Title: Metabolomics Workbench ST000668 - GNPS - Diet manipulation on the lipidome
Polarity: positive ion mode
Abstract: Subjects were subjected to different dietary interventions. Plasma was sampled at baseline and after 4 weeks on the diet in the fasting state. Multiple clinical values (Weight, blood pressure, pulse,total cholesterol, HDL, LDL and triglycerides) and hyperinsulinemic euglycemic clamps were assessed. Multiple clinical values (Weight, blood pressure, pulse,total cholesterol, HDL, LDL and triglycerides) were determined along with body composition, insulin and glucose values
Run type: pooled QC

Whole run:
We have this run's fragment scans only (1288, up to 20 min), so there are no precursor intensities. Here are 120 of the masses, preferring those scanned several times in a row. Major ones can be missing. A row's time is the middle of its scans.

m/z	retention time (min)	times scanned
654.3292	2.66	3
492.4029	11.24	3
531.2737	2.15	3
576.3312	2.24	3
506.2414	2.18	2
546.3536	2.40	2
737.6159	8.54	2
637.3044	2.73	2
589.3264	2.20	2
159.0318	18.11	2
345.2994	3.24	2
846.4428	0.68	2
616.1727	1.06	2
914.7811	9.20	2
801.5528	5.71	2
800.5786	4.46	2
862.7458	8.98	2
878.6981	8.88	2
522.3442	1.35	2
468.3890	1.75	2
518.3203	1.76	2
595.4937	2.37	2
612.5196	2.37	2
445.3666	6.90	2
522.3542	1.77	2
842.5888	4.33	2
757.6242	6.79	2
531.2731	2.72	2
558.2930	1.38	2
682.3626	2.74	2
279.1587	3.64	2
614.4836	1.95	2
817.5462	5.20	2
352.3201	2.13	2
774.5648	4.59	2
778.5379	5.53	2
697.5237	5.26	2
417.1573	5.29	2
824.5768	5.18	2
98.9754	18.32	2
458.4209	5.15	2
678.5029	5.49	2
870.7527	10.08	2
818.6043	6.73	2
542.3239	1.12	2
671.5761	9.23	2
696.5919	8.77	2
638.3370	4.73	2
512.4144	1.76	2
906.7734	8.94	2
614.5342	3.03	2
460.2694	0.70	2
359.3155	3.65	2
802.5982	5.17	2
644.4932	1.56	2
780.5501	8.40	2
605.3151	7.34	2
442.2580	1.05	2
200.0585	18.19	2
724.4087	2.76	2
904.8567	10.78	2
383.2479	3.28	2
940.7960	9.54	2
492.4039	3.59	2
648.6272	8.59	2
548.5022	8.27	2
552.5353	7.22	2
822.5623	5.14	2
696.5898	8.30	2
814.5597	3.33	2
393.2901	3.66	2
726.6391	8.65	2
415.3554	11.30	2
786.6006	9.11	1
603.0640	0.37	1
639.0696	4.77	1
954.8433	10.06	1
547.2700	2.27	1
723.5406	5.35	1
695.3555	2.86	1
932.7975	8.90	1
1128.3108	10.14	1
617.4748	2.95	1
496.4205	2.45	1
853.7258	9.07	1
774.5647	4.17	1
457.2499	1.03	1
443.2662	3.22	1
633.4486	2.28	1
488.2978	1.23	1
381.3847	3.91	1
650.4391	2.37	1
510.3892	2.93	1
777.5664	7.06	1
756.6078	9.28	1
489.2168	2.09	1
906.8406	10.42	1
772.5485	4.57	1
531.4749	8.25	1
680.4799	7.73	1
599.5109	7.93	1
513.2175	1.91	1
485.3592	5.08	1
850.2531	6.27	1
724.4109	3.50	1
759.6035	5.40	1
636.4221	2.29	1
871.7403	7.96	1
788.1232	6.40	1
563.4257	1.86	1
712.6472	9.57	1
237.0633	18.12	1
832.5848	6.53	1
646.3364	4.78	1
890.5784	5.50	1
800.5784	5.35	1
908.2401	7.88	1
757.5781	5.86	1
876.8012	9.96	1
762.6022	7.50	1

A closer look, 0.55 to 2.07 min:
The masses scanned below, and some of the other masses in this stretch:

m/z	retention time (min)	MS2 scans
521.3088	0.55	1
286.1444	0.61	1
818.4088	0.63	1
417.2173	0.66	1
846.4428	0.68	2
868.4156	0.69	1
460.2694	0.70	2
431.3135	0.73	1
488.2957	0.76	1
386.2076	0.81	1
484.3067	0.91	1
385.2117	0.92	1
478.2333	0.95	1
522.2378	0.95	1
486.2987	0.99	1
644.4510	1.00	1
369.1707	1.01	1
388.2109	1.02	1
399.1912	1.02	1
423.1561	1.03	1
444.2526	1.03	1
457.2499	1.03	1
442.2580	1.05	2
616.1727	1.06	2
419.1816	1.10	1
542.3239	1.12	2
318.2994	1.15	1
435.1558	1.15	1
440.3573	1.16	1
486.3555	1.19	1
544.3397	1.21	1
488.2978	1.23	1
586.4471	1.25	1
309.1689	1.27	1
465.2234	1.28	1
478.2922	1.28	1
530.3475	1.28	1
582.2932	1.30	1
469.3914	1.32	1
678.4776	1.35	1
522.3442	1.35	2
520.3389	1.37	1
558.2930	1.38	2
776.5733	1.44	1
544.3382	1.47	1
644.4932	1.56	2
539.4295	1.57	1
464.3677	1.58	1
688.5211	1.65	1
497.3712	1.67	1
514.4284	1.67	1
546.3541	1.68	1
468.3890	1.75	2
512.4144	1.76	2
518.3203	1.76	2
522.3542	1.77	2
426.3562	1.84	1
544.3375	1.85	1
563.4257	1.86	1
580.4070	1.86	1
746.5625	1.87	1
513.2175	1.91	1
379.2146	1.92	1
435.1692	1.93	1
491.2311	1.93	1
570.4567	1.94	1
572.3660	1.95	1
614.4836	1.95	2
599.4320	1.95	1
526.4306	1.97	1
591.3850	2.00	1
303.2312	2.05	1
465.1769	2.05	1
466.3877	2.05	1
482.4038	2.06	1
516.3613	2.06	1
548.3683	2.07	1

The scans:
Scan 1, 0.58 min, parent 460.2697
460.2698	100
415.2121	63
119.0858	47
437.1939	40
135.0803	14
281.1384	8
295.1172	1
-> Best ion formula, uncertain: C26H38NO6+.
Assigned peaks:
- 119.0858 C9H11+
- 135.0803 C9H11O+
- 281.1384 C15H21O5+
- 415.2121 C24H31O6+
- 460.2698 precursor

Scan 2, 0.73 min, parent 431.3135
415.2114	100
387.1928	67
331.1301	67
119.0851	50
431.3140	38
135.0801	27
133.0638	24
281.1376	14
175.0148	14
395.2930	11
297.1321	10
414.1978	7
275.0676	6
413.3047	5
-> Mass differences fit 2 H2O to 395.2930. Low-mass fragments fit 119.0851 C9H11+.

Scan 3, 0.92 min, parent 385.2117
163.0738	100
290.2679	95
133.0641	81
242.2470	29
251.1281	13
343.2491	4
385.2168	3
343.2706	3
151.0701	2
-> Best ion formula, uncertain: C22H29N2O4+.

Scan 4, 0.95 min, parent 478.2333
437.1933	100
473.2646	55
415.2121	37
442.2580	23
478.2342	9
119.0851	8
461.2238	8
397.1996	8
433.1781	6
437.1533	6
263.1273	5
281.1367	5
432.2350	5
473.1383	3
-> Mass differences fit HCl to 442.2580. Low-mass fragments fit 119.0851 C9H11+.

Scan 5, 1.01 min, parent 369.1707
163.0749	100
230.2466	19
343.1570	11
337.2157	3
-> Formula candidates: C23H21N4O+, score 0.21; C22H26ClN2O+, score 0.10.

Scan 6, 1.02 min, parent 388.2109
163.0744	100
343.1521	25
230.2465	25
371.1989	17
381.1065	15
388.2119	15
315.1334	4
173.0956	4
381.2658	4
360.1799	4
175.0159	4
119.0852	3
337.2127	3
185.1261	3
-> Composition C22H30NO5+; not identified further.
Assigned peaks:
- 163.0744 C10H11O2+
- 173.0956 C12H13O+
- 343.1521 C20H23O5+
- 388.2119 precursor

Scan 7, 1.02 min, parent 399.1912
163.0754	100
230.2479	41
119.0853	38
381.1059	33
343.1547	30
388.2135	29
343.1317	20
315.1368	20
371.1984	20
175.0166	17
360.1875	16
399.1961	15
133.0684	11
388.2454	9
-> Ion C22H27N2O5+, likely [M+H]+ of C22H26N2O5; structure open.
Assigned peaks:
- 119.0853 C9H11+
- 163.0754 C10H11O2+
- 343.1547 C20H23O5+
- 371.1984 C21H27N2O4+

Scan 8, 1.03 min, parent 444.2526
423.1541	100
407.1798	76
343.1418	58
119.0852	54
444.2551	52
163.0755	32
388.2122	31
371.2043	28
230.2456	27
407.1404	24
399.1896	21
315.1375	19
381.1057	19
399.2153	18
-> Low-mass fragments fit 119.0852 C9H11+.

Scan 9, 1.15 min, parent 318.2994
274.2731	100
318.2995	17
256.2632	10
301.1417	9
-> Composition C18H40NO3+; not identified further.
Assigned peaks:
- 256.2632 C16H34NO+
- 274.2731 C16H36NO2+
- 318.2995 precursor

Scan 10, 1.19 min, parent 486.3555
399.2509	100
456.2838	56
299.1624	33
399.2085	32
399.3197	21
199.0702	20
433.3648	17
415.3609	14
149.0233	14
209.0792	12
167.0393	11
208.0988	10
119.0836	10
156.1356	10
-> No confident match or formula.

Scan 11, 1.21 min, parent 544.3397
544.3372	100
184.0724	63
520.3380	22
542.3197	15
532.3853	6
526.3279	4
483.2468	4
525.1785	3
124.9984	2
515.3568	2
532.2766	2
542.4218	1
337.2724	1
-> Ion C28H51NO7P+, likely [M+H]+ of C28H50NO7P; structure open. Class: Glycerophospholipids.
Assigned peaks:
- 184.0724 C5H15NO4P+
- 526.3279 C28H49NO6P+
- 544.3372 precursor

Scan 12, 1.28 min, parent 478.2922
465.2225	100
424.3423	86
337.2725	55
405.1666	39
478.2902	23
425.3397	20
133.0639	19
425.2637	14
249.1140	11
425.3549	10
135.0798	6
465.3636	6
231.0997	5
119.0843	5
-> LPE 18:2, C23H44NO7P, [M+H]+; lysophosphatidylethanolamine by its class-specific fragments.
Assigned peaks:
- 119.0843 C9H11+
- 133.0639 C9H9O+
- 135.0798 C9H11O+
- 231.0997 C7H20O6P+
- 337.2725 C21H37O3+
- 425.2637 C20H42O7P+
- 478.2902 precursor

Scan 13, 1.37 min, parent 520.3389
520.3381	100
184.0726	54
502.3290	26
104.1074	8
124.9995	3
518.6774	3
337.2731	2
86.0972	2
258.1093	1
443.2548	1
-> Level 3: LPC 18:2 | C26H50NO7P | [M+H]+.
Assigned peaks:
- 104.1074 C5H14NO+
- 124.9995 C2H6O4P+
- 184.0726 C5H15NO4P+
- 337.2731 C21H37O3+
- 502.3290 C26H49NO6P+
- 520.3381 precursor

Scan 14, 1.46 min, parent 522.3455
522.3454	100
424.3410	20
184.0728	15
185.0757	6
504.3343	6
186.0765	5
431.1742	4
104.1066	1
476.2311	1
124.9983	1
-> Mass differences fit H2O to 504.3343. Low-mass fragments fit 104.1066 C5H14NO+.

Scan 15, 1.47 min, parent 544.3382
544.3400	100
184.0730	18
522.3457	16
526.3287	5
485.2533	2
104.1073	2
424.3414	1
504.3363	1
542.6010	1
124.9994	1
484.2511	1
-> Composition C26H52NNaO7P+; not identified further. Class: Glycerophospholipids.
Assigned peaks:
- 104.1073 C5H14NO+
- 526.3287 C26H50NNaO6P+
- 544.3400 precursor

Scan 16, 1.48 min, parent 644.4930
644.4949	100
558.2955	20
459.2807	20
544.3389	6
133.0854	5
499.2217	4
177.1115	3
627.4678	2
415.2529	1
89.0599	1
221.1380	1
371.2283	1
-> Ion C32H70NO11+, likely [M+NH4]+ of C32H66O11; structure open.
Candidates for C32H66O11 [M+NH4]+, with the chance of each:
- CCCCCCCCCCCCOCCOCCOCCOCCOCCOCCOCCOCCOCCOCCO, p=0.35
- CCCCCCCCCCC(C)OCCOCCOCCOCCOCCOCCOCCOCCOCCOCCO (in silico), p=0.03
- something else, p=0.62
Assigned peaks:
- 89.0599 C4H9O2+
- 133.0854 C6H13O3+
- 177.1115 C8H17O4+
- 221.1380 C10H21O5+
- 415.2529 C18H39O10+
- 459.2807 C20H43O11+
- 627.4678 C32H67O11+
- 644.4949 precursor

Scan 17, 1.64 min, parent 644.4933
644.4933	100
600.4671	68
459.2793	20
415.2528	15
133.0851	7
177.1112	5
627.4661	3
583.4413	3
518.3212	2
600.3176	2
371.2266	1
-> Ion C32H70NO11+, likely [M+NH4]+ of C32H66O11; structure open.

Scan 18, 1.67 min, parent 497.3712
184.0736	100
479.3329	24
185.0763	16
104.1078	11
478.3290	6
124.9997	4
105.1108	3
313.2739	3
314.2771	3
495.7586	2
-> Low-mass fragments fit 104.1078 C5H14NO+. Formula candidates: C24H54N2O6P+, score 0.13.

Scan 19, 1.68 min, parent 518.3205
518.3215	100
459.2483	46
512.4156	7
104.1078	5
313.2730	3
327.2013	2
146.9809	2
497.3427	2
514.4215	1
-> A weak lead: LPC 16:0, C24H50NO7P, [M+Na]+.
Assigned peaks:
- 104.1078 C5H14NO+
- 146.9809 C2H5NaO4P+
- 313.2730 C19H37O3+
- 459.2483 C21H41NaO7P+
- 518.3215 precursor

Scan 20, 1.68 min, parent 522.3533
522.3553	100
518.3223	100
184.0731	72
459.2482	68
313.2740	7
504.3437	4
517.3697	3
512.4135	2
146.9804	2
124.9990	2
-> Composition C26H53NO7P+; not identified further.

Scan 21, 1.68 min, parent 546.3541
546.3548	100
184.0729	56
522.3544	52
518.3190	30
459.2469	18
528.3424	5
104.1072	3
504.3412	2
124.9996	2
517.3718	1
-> lysophosphatidylcholine; LPC 20:3; C28H52NO7P; [M+H]+.
Assigned peaks:
- 104.1072 C5H14NO+
- 184.0729 C5H15NO4P+
- 459.2469 C23H40O7P+
- 504.3412 C26H51NO6P+
- 528.3424 C28H51NO6P+
- 546.3548 precursor

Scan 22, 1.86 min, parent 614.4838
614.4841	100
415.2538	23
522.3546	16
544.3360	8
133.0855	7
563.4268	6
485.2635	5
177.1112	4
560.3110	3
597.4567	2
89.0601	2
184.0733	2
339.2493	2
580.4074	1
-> Best ion formula, uncertain: C31H68NO10+.

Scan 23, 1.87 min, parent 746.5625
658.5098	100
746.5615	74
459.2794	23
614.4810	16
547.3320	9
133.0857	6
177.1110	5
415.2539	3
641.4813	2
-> Best ion formula, uncertain: C37H80NO13+. The call may need more than this one scan.

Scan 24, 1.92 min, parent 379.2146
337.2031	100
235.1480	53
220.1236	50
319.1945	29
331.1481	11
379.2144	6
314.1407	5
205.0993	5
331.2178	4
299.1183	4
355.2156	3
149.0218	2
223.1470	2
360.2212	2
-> Mass differences fit C2H2O to 337.2031, C2H4O2 to 319.1945.

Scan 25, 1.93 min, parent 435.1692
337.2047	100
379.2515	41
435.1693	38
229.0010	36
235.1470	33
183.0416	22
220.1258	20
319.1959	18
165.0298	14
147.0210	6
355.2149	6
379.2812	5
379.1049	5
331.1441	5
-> Composition C19H33O7P2+; not identified further. A better scan would help confirm this.

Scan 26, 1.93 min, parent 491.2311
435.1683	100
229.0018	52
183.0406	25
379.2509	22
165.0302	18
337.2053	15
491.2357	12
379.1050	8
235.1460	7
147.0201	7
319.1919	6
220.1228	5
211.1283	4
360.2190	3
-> Best ion formula, uncertain: C23H41O7P2+.
Assigned peaks:
- 147.0201 C5H8O3P+
- 165.0302 C5H10O4P+
- 229.0018 C5H11O6P2+
- 235.1460 C11H24O3P+
- 319.1919 C19H27O4+
- 337.2053 C16H35O3P2+
- 379.1050 C15H25O7P2+
- 435.1683 C19H33O7P2+
- 491.2357 precursor

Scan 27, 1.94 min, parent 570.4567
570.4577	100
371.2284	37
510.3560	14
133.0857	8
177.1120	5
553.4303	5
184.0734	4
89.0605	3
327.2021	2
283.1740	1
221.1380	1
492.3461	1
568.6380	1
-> Ion C29H64NO9+, likely [M+NH4]+ of C29H60O9; structure open.
Candidates for C29H60O9 [M+NH4]+, with the chance of each:
- CCCCCCCCCCCC(C)OCCOCCOCCOCCOCCOCCOCCOCCO, p=0.23
- CCCCCCCCCCCCCOCCOCCOCCOCCOCCOCCOCCOCCO, p=0.06
- CCCCCCC(CCCCCC)OCCOCCOCCOCCOCCOCCOCCOCCO (in silico), p=0.03
- something else, p=0.68
Assigned peaks:
- 89.0605 C4H9O2+
- 133.0857 C6H13O3+
- 177.1120 C8H17O4+
- 327.2021 C14H31O8+
- 371.2284 C16H35O9+
- 553.4303 C29H61O9+
- 570.4577 precursor

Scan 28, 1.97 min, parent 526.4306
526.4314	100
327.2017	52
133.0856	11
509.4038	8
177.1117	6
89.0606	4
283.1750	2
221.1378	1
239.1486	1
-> Ion C27H60NO8+, likely [M+NH4]+ of C27H56O8; structure open.
Assigned peaks:
- 327.2017 C14H31O8+
- 509.4038 C27H57O8+
- 526.4314 precursor

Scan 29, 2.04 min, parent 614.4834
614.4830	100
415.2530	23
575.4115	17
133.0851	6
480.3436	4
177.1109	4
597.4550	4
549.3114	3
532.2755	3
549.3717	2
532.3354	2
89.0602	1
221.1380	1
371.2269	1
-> Ion C31H68NO10+, likely [M+NH4]+ of C31H64O10; structure open.
Candidates for C31H64O10 [M+NH4]+, with the chance of each:
- CCCCCCCCCCCC(C)OCCOCCOCCOCCOCCOCCOCCOCCOCCO (in silico), p=0.07
- CCCCCCCCCCCCCOCCOCCOCCOCCOCCOCCOCCOCCOCCO, p=0.06
- CCCCCCCC(CCCCC)OCCOCCOCCOCCOCCOCCOCCOCCOCCO, p=0.03
- CC(C)CCCCCCCCCCOCCOCCOCCOCCOCCOCCOCCOCCOCCO, p=0.03
- something else, p=0.81
Assigned peaks:
- 89.0602 C4H9O2+
- 133.0851 C6H13O3+
- 177.1109 C8H17O4+
- 221.1380 C10H21O5+
- 371.2269 C16H35O9+
- 415.2530 C18H39O10+
- 597.4550 C31H65O10+
- 614.4830 precursor

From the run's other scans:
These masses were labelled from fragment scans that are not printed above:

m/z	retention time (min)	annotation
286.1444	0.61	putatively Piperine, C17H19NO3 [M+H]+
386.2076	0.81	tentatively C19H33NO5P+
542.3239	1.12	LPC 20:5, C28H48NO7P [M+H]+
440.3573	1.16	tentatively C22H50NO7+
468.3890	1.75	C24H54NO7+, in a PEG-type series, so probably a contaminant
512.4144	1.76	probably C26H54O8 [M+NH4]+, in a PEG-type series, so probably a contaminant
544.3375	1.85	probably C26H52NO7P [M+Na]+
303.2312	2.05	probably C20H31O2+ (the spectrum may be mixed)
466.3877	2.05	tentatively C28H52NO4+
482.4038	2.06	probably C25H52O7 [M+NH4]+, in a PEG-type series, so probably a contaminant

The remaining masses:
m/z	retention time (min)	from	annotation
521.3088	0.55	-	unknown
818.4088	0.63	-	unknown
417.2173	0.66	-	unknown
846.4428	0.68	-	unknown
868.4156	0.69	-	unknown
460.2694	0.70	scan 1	tentatively C26H38NO6+
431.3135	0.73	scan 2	unknown
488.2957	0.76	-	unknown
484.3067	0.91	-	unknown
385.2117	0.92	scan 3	tentatively C22H29N2O4+
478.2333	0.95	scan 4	unknown
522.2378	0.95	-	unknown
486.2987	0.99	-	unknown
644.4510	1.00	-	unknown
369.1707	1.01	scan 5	unknown
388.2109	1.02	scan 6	C22H30NO5+
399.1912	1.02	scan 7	probably C22H26N2O5 [M+H]+
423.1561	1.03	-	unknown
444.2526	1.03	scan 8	unknown
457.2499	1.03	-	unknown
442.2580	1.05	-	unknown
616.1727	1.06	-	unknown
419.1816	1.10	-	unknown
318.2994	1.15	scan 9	C18H40NO3+
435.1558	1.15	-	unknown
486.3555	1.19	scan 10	unknown
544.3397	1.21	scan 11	probably C28H50NO7P [M+H]+
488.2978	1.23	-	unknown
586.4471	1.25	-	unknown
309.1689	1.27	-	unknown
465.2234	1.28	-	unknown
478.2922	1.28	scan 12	LPE 18:2, C23H44NO7P [M+H]+
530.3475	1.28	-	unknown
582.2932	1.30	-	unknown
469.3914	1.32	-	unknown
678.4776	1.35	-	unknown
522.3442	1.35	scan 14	unknown
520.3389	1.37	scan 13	LPC 18:2, C26H50NO7P [M+H]+
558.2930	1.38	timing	probably [M+K]+ of the molecule that gives 520.3389 (LPC 18:2)
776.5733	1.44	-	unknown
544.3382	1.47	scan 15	C26H52NNaO7P+
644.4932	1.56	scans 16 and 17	probably C32H66O11 [M+NH4]+, in a PEG-type series, so probably a contaminant
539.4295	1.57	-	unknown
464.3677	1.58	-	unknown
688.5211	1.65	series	probably a PEG-type polymer or detergent, in a series 44.026 Da apart in neutral mass
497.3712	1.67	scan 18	unknown
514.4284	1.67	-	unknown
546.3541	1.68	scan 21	LPC 20:3, C28H52NO7P [M+H]+
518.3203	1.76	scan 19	tentatively LPC 16:0, C24H50NO7P [M+Na]+
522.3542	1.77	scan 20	probably C26H53NO7P+
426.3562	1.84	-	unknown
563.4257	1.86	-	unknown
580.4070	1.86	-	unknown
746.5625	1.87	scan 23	tentatively C37H80NO13+
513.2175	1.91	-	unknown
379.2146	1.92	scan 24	unknown
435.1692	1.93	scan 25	probably C19H33O7P2+
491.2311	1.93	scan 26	tentatively C23H41O7P2+
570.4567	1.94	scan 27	probably C29H60O9 [M+NH4]+, in a PEG-type series, so probably a contaminant
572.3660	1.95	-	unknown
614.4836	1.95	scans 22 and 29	probably C31H64O10 [M+NH4]+, in a PEG-type series, so probably a contaminant
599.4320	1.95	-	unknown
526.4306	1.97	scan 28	probably C27H56O8 [M+NH4]+, in a PEG-type series, so probably a contaminant
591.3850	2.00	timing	probably [M+K]+ of the molecule that gives 570.4567 (C29H60O9), in a PEG-type series, so probably a contaminant
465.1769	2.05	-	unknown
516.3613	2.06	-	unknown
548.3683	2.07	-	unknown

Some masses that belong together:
- At 1.37 min, 2 masses probably come from one molecule, LPC 18:2 (C26H50NO7P): 520.3389 [M+H]+ and 558.2930 [M+K]+.
- At 1.94 min, 2 masses probably come from one molecule, C29H60O9, in a PEG-type series, so probably a contaminant: 570.4567 [M+NH4]+ and 591.3850 [M+K]+.